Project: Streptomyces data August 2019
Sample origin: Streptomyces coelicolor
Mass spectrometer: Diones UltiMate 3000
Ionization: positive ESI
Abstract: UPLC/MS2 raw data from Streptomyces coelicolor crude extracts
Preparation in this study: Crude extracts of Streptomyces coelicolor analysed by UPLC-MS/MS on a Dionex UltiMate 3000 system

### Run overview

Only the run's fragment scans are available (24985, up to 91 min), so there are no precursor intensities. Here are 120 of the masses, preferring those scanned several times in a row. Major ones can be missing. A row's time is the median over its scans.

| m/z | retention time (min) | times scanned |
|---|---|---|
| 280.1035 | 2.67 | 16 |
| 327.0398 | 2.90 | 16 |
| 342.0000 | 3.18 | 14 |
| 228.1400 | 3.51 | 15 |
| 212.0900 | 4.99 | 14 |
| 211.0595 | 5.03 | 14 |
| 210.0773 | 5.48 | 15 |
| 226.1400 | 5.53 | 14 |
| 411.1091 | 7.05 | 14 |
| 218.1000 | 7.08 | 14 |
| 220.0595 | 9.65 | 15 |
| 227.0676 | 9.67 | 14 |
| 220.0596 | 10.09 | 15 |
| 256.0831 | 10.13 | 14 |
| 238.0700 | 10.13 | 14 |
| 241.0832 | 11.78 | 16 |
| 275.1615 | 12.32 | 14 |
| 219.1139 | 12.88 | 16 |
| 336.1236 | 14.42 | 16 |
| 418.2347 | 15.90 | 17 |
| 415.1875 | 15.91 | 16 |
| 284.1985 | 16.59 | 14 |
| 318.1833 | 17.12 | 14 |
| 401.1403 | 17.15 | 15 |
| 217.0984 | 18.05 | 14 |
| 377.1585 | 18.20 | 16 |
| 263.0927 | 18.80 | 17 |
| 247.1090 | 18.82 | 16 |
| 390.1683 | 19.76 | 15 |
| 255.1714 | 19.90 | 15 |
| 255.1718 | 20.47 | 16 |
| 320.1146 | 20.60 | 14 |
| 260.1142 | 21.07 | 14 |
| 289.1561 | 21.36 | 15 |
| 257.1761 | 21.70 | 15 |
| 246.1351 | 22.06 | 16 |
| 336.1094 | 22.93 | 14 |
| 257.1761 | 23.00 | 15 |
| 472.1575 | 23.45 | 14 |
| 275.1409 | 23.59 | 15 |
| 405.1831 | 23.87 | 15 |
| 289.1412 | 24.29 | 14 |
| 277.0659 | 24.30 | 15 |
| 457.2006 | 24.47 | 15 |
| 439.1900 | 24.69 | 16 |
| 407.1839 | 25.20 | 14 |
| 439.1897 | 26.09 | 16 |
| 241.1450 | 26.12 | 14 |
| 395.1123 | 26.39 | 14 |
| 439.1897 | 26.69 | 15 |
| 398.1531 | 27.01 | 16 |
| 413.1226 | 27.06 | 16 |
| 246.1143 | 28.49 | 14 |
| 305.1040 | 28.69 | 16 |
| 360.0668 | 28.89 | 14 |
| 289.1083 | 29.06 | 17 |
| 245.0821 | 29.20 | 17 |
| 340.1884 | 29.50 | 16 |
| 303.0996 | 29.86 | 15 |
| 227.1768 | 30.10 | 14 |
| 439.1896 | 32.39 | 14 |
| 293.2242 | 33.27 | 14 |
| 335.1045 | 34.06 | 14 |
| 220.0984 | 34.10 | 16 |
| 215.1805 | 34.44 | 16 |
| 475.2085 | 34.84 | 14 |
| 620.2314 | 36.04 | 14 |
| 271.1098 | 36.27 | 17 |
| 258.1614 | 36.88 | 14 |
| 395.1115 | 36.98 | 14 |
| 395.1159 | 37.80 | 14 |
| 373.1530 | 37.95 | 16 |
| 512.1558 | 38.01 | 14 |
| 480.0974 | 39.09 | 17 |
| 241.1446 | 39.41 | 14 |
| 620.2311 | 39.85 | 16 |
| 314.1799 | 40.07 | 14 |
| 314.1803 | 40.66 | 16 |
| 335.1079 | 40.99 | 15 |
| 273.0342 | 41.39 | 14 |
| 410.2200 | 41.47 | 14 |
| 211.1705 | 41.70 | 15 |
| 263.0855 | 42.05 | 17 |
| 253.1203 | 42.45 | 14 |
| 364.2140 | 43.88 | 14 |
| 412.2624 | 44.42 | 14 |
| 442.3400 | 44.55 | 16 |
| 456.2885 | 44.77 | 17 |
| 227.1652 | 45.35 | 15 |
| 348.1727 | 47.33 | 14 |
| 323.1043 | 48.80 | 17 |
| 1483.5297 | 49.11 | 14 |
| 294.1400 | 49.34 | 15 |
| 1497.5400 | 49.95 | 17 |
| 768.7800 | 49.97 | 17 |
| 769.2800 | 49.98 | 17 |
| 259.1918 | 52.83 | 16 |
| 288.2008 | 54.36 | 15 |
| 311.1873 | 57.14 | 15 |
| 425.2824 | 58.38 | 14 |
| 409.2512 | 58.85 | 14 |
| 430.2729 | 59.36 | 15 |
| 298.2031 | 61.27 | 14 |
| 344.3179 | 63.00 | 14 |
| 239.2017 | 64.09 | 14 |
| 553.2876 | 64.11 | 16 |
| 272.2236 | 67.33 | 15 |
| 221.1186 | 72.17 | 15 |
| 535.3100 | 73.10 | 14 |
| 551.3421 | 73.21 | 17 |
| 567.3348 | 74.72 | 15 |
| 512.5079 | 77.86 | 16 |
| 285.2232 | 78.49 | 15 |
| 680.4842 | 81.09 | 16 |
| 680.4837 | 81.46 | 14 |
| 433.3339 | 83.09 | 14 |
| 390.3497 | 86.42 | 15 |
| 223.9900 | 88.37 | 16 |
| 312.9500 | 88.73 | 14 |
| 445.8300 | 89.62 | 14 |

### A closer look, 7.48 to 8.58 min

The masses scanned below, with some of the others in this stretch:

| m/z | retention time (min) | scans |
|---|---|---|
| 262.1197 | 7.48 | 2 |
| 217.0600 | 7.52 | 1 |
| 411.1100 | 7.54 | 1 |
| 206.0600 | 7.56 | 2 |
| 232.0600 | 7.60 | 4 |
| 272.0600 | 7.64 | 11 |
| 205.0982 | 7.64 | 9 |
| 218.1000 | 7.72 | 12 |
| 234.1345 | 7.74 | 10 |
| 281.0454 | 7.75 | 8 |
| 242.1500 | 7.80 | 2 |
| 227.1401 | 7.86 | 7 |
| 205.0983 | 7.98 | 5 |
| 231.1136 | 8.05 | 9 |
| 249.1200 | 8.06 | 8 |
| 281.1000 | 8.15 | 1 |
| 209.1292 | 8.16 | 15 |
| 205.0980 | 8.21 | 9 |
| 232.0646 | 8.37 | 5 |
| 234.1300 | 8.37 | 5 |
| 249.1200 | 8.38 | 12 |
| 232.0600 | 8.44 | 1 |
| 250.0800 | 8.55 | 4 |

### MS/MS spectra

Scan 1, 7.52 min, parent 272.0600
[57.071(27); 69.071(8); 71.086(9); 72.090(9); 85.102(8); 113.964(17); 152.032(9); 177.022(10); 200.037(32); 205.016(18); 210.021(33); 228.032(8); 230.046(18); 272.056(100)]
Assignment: By mass alone: 71.086 C5H11+, 69.071 C5H9+, 57.071 C4H9+.

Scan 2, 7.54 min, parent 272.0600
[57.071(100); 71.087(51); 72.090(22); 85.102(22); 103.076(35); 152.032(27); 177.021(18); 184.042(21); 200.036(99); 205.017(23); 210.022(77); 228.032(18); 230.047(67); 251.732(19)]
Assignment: By mass alone: 103.076 C5H11O2+, 57.071 C4H9+.

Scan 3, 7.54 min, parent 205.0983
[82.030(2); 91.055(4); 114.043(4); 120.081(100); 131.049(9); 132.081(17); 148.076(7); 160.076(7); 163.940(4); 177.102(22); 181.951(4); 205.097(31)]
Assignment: Neutral losses: CO to 177.102. [M+H]+ of C11H12N2O2; a weak lead is O=C1CNC(=O)C(Cc2ccccc2)N1 or something close to it. Likely class: Carboxylic acids and derivatives.

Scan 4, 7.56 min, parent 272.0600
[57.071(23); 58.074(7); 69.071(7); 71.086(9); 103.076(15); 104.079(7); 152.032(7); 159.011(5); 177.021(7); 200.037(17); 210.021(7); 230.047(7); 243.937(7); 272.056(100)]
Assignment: By mass alone: 103.076 C5H11O2+, 71.086 C5H11+, 69.071 C5H9+, 57.071 C4H9+.

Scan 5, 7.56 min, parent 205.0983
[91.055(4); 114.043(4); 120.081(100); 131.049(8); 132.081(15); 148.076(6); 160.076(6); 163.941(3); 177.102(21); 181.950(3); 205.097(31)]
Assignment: Neutral losses: CO to 177.102. [M+H]+ of C11H12N2O2; a weak lead is O=C1CNC(=O)C(Cc2ccccc2)N1 or something close to it. Likely class: Carboxylic acids and derivatives.

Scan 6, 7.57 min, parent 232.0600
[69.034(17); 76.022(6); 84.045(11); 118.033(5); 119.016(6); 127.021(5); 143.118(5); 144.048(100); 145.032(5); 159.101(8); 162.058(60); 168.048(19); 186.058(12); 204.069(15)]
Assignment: Best ion formula, uncertain: C10H11NNaO4+. This ion alone may not settle the call. Some main peaks are unassigned, so the spectrum may be mixed.

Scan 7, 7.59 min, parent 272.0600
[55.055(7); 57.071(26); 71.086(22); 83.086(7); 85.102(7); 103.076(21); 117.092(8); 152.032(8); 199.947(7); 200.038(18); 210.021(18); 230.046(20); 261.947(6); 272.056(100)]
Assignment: By mass alone: 103.076 C5H11O2+, 83.086 C6H11+, 71.086 C5H11+, 57.071 C4H9+. Tentative formulas, best first: C11H14NO5S+ 0.34.

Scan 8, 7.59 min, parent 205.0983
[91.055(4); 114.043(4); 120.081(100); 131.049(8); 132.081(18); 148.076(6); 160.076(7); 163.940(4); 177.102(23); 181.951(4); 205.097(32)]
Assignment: Neutral losses: CO to 177.102. [M+H]+ of C11H12N2O2; a weak lead is O=C1CNC(=O)C(Cc2ccccc2)N1 or something close to it. Likely class: Carboxylic acids and derivatives.

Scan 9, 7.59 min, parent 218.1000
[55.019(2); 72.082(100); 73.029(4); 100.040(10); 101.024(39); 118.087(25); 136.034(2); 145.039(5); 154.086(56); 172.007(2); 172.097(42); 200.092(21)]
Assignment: By mass alone: 118.087 C5H12NO2+, 72.082 C4H10N+.

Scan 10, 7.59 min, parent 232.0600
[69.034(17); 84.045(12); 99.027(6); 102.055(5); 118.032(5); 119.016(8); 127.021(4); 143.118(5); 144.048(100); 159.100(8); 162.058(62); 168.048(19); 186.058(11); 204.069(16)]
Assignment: Best ion formula, uncertain: C10H11NNaO4+. This ion alone may not settle the call. Some main peaks are unassigned, so the spectrum may be mixed.

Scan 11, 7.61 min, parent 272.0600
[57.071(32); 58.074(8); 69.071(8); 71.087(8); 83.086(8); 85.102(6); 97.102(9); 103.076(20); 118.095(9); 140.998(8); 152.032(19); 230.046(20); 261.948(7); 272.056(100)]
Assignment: By mass alone: 103.076 C5H11O2+, 97.102 C7H13+, 71.087 C5H11+, 69.071 C5H9+, 57.071 C4H9+.

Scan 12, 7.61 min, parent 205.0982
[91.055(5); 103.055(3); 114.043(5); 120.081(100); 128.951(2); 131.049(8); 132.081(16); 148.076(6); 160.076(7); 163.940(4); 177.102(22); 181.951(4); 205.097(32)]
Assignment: Neutral losses: CO to 177.102. [M+H]+ of C11H12N2O2; a weak lead is O=C1CNC(=O)C(Cc2ccccc2)N1 or something close to it.

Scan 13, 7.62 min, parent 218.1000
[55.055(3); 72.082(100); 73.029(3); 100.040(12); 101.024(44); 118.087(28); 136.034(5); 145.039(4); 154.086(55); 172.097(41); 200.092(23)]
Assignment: By mass alone: 118.087 C5H12NO2+, 72.082 C4H10N+.

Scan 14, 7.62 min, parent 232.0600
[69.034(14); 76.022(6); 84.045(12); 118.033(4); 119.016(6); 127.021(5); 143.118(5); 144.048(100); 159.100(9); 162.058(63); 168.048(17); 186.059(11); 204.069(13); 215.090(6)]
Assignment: By mass alone: 84.045 C4H6NO+, 69.034 C4H5O+.

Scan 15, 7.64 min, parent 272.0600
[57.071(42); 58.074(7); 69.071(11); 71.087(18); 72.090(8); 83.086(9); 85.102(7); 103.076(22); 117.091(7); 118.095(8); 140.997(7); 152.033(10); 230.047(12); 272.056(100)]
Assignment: By mass alone: 103.076 C5H11O2+, 83.086 C6H11+, 71.087 C5H11+, 69.071 C5H9+, 57.071 C4H9+. Tentative formulas, best first: C11H14NO5S+ 0.31.

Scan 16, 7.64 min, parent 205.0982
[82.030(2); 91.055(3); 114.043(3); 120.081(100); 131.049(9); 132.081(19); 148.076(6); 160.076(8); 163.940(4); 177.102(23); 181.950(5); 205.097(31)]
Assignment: Neutral losses: CO to 177.102. [M+H]+ of C11H12N2O2; a weak lead is O=C1CNC(=O)C(Cc2ccccc2)N1 or something close to it. Likely class: Carboxylic acids and derivatives.

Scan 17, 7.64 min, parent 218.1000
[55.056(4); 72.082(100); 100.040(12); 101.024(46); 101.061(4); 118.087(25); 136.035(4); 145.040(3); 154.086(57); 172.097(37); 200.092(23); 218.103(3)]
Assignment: By mass alone: 118.087 C5H12NO2+, 72.082 C4H10N+.

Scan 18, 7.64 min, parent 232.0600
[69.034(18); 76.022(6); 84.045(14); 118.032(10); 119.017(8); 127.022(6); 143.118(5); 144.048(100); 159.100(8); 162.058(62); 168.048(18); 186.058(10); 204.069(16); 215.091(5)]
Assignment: By mass alone: 84.045 C4H6NO+, 69.034 C4H5O+.

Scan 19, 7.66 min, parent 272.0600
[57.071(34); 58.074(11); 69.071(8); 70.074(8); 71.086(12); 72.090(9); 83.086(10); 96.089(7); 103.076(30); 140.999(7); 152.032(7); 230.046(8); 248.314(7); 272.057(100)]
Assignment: By mass alone: 103.076 C5H11O2+, 83.086 C6H11+, 71.086 C5H11+, 69.071 C5H9+, 57.071 C4H9+. Tentative formulas, best first: C11H14NO5S+ 0.29.

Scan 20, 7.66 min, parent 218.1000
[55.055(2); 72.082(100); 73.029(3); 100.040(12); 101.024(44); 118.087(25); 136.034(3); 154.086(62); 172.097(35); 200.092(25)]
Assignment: By mass alone: 118.087 C5H12NO2+, 72.082 C4H10N+.

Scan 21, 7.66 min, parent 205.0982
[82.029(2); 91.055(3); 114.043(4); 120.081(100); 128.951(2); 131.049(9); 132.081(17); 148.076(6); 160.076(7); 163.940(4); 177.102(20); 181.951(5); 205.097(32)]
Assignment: Neutral losses: CO to 177.102. [M+H]+ of C11H12N2O2; a weak lead is O=C1CNC(=O)C(Cc2ccccc2)N1 or something close to it. Likely class: Carboxylic acids and derivatives.

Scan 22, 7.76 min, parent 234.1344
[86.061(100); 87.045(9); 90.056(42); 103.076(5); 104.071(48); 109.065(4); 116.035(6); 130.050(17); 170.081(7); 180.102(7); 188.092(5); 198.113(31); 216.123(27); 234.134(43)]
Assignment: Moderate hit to Hopantenic acid, CC(C)(CO)C(O)C(=O)NCCCC(=O)O; C10H19NO5 as [M+H]+. The formula is firmer than the structure.

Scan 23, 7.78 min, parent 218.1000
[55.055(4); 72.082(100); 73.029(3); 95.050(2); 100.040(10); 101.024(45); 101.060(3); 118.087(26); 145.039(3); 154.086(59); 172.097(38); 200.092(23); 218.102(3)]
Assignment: By mass alone: 118.087 C5H12NO2+, 72.082 C4H10N+.

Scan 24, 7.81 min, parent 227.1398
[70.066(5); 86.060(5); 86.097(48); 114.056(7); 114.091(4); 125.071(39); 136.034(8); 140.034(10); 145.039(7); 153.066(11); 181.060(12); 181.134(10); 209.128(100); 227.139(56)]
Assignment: Ion C11H19N2O3+, likely [M+H]+ of C11H18N2O3; structure open. Likely class: Carboxylic acids and derivatives.

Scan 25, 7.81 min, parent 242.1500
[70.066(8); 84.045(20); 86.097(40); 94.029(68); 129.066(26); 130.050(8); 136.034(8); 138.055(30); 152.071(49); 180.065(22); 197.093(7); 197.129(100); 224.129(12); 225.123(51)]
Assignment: Neutral losses: NH3 to 225.123, CH3NO to 197.129. By mass alone: 129.066 C5H9N2O2+, 94.029 C5H4NO+, 86.097 C5H12N+, 84.045 C4H6NO+, 70.066 C4H8N+. Commonly read as 86.097 (leucine or isoleucine immonium), 84.045 (glutamate or glutamine fragment), though other structures fit. Tentative formulas, best first: C11H20N3O3+ 0.84. Top candidate: [M+H]+ of C11H19N3O3.

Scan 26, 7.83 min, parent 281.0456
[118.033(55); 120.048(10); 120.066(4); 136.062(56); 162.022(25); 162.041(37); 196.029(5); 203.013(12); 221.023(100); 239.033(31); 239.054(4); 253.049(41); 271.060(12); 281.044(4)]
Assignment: Neutral losses: CO to 253.049, C2H2O to 239.033, C2H4O2 to 221.023.

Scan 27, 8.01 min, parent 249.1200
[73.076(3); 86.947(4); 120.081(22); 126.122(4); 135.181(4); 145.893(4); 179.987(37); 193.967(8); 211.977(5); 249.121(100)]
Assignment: By mass alone: 120.081 C8H10N+, 73.076 C3H9N2+. Commonly read as 120.081 (phenylalanine immonium), though other structures fit.

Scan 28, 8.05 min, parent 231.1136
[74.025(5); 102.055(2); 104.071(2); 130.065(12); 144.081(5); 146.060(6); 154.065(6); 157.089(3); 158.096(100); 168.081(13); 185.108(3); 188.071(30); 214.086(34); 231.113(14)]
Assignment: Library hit: Tetrahydroharman-3-carboxylic acid; C13H14N2O2; [M+H]+; CC1NC(C(=O)O)Cc2c1[nH]c1ccccc21. (Harmala alkaloids)

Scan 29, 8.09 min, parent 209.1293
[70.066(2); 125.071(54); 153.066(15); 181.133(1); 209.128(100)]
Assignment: Composition C11H17N2O2+; not identified further.

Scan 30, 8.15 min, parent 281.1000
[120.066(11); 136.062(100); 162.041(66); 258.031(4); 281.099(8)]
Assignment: Ion C10H13N6O4+, likely [M+H]+ of C10H12N6O4; structure open.
Candidates for C10H12N6O4 [M+H]+, with the chance of each: 3-hydroxy-2-(7H-purin-6-ylcarbamoylamino)butanoic acid, CC(O)C(NC(=O)Nc1ncnc2nc[nH]c12)C(=O)O: 39%; not listed: 61%

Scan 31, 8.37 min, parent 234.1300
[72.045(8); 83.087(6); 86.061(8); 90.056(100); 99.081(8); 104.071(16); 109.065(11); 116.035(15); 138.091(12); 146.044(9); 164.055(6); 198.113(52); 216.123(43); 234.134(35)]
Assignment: By mass alone: 83.087 C6H11+, 72.045 C3H6NO+.

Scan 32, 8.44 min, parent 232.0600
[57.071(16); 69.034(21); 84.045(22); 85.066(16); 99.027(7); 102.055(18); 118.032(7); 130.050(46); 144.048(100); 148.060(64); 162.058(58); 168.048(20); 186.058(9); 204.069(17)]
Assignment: By mass alone: 130.050 C5H8NO3+, 102.055 C4H8NO2+, 84.045 C4H6NO+, 69.034 C4H5O+, 57.071 C4H9+. Commonly read as 84.045 (glutamate or glutamine fragment), though other structures fit.

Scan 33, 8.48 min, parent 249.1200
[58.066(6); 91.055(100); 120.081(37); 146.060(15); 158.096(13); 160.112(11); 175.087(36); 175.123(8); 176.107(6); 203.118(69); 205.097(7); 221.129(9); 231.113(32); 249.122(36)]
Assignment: By mass alone: 120.081 C8H10N+, 91.055 C7H7+, 58.066 C3H8N+. Commonly read as 120.081 (phenylalanine immonium), 91.055 (benzyl or tropylium), though other structures fit.

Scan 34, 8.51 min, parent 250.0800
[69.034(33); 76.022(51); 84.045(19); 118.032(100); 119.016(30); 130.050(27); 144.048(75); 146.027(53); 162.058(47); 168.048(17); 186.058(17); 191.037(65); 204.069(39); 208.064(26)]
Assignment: By mass alone: 130.050 C5H8NO3+, 84.045 C4H6NO+, 69.034 C4H5O+. Commonly read as 84.045 (glutamate or glutamine fragment), though other structures fit.

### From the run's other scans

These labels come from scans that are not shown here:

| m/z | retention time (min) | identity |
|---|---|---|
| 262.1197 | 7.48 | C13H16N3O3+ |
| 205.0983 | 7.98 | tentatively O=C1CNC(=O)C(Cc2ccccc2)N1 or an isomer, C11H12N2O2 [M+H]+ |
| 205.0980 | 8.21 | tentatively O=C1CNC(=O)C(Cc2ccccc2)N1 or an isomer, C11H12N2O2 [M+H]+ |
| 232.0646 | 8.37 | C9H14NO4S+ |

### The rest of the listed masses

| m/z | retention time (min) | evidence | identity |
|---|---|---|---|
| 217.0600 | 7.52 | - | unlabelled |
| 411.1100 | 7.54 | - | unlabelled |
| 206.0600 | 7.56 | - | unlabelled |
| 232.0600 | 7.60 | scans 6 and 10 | tentatively C10H11NNaO4+ (the spectrum may be mixed) |
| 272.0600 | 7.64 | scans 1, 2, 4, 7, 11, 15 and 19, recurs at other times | unlabelled (perhaps background, or a peak's tail) |
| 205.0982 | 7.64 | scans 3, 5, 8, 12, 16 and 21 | tentatively O=C1CNC(=O)C(Cc2ccccc2)N1 or an isomer, C11H12N2O2 [M+H]+ |
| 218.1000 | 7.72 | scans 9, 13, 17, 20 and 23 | unlabelled |
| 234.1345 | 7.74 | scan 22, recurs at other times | tentatively Hopantenic acid or an isomer, C10H19NO5 [M+H]+ (perhaps background, or a peak's tail) |
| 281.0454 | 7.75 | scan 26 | unlabelled |
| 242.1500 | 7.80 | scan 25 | unlabelled |
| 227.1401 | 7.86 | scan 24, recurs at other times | probably C11H18N2O3 [M+H]+ (perhaps background, or a peak's tail) |
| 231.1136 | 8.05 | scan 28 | putatively Tetrahydroharman-3-carboxylic acid, C13H14N2O2 [M+H]+ |
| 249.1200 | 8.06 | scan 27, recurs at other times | unlabelled (perhaps background, or a peak's tail) |
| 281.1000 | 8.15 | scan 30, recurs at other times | probably C10H12N6O4 [M+H]+ (perhaps background, or a peak's tail) |
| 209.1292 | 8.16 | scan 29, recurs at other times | C11H17N2O2+ (perhaps background, or a peak's tail) |
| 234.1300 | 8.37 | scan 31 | unlabelled |
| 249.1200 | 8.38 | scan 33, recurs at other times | unlabelled (perhaps background, or a peak's tail) |
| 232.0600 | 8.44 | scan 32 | unlabelled |
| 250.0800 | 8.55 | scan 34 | unlabelled |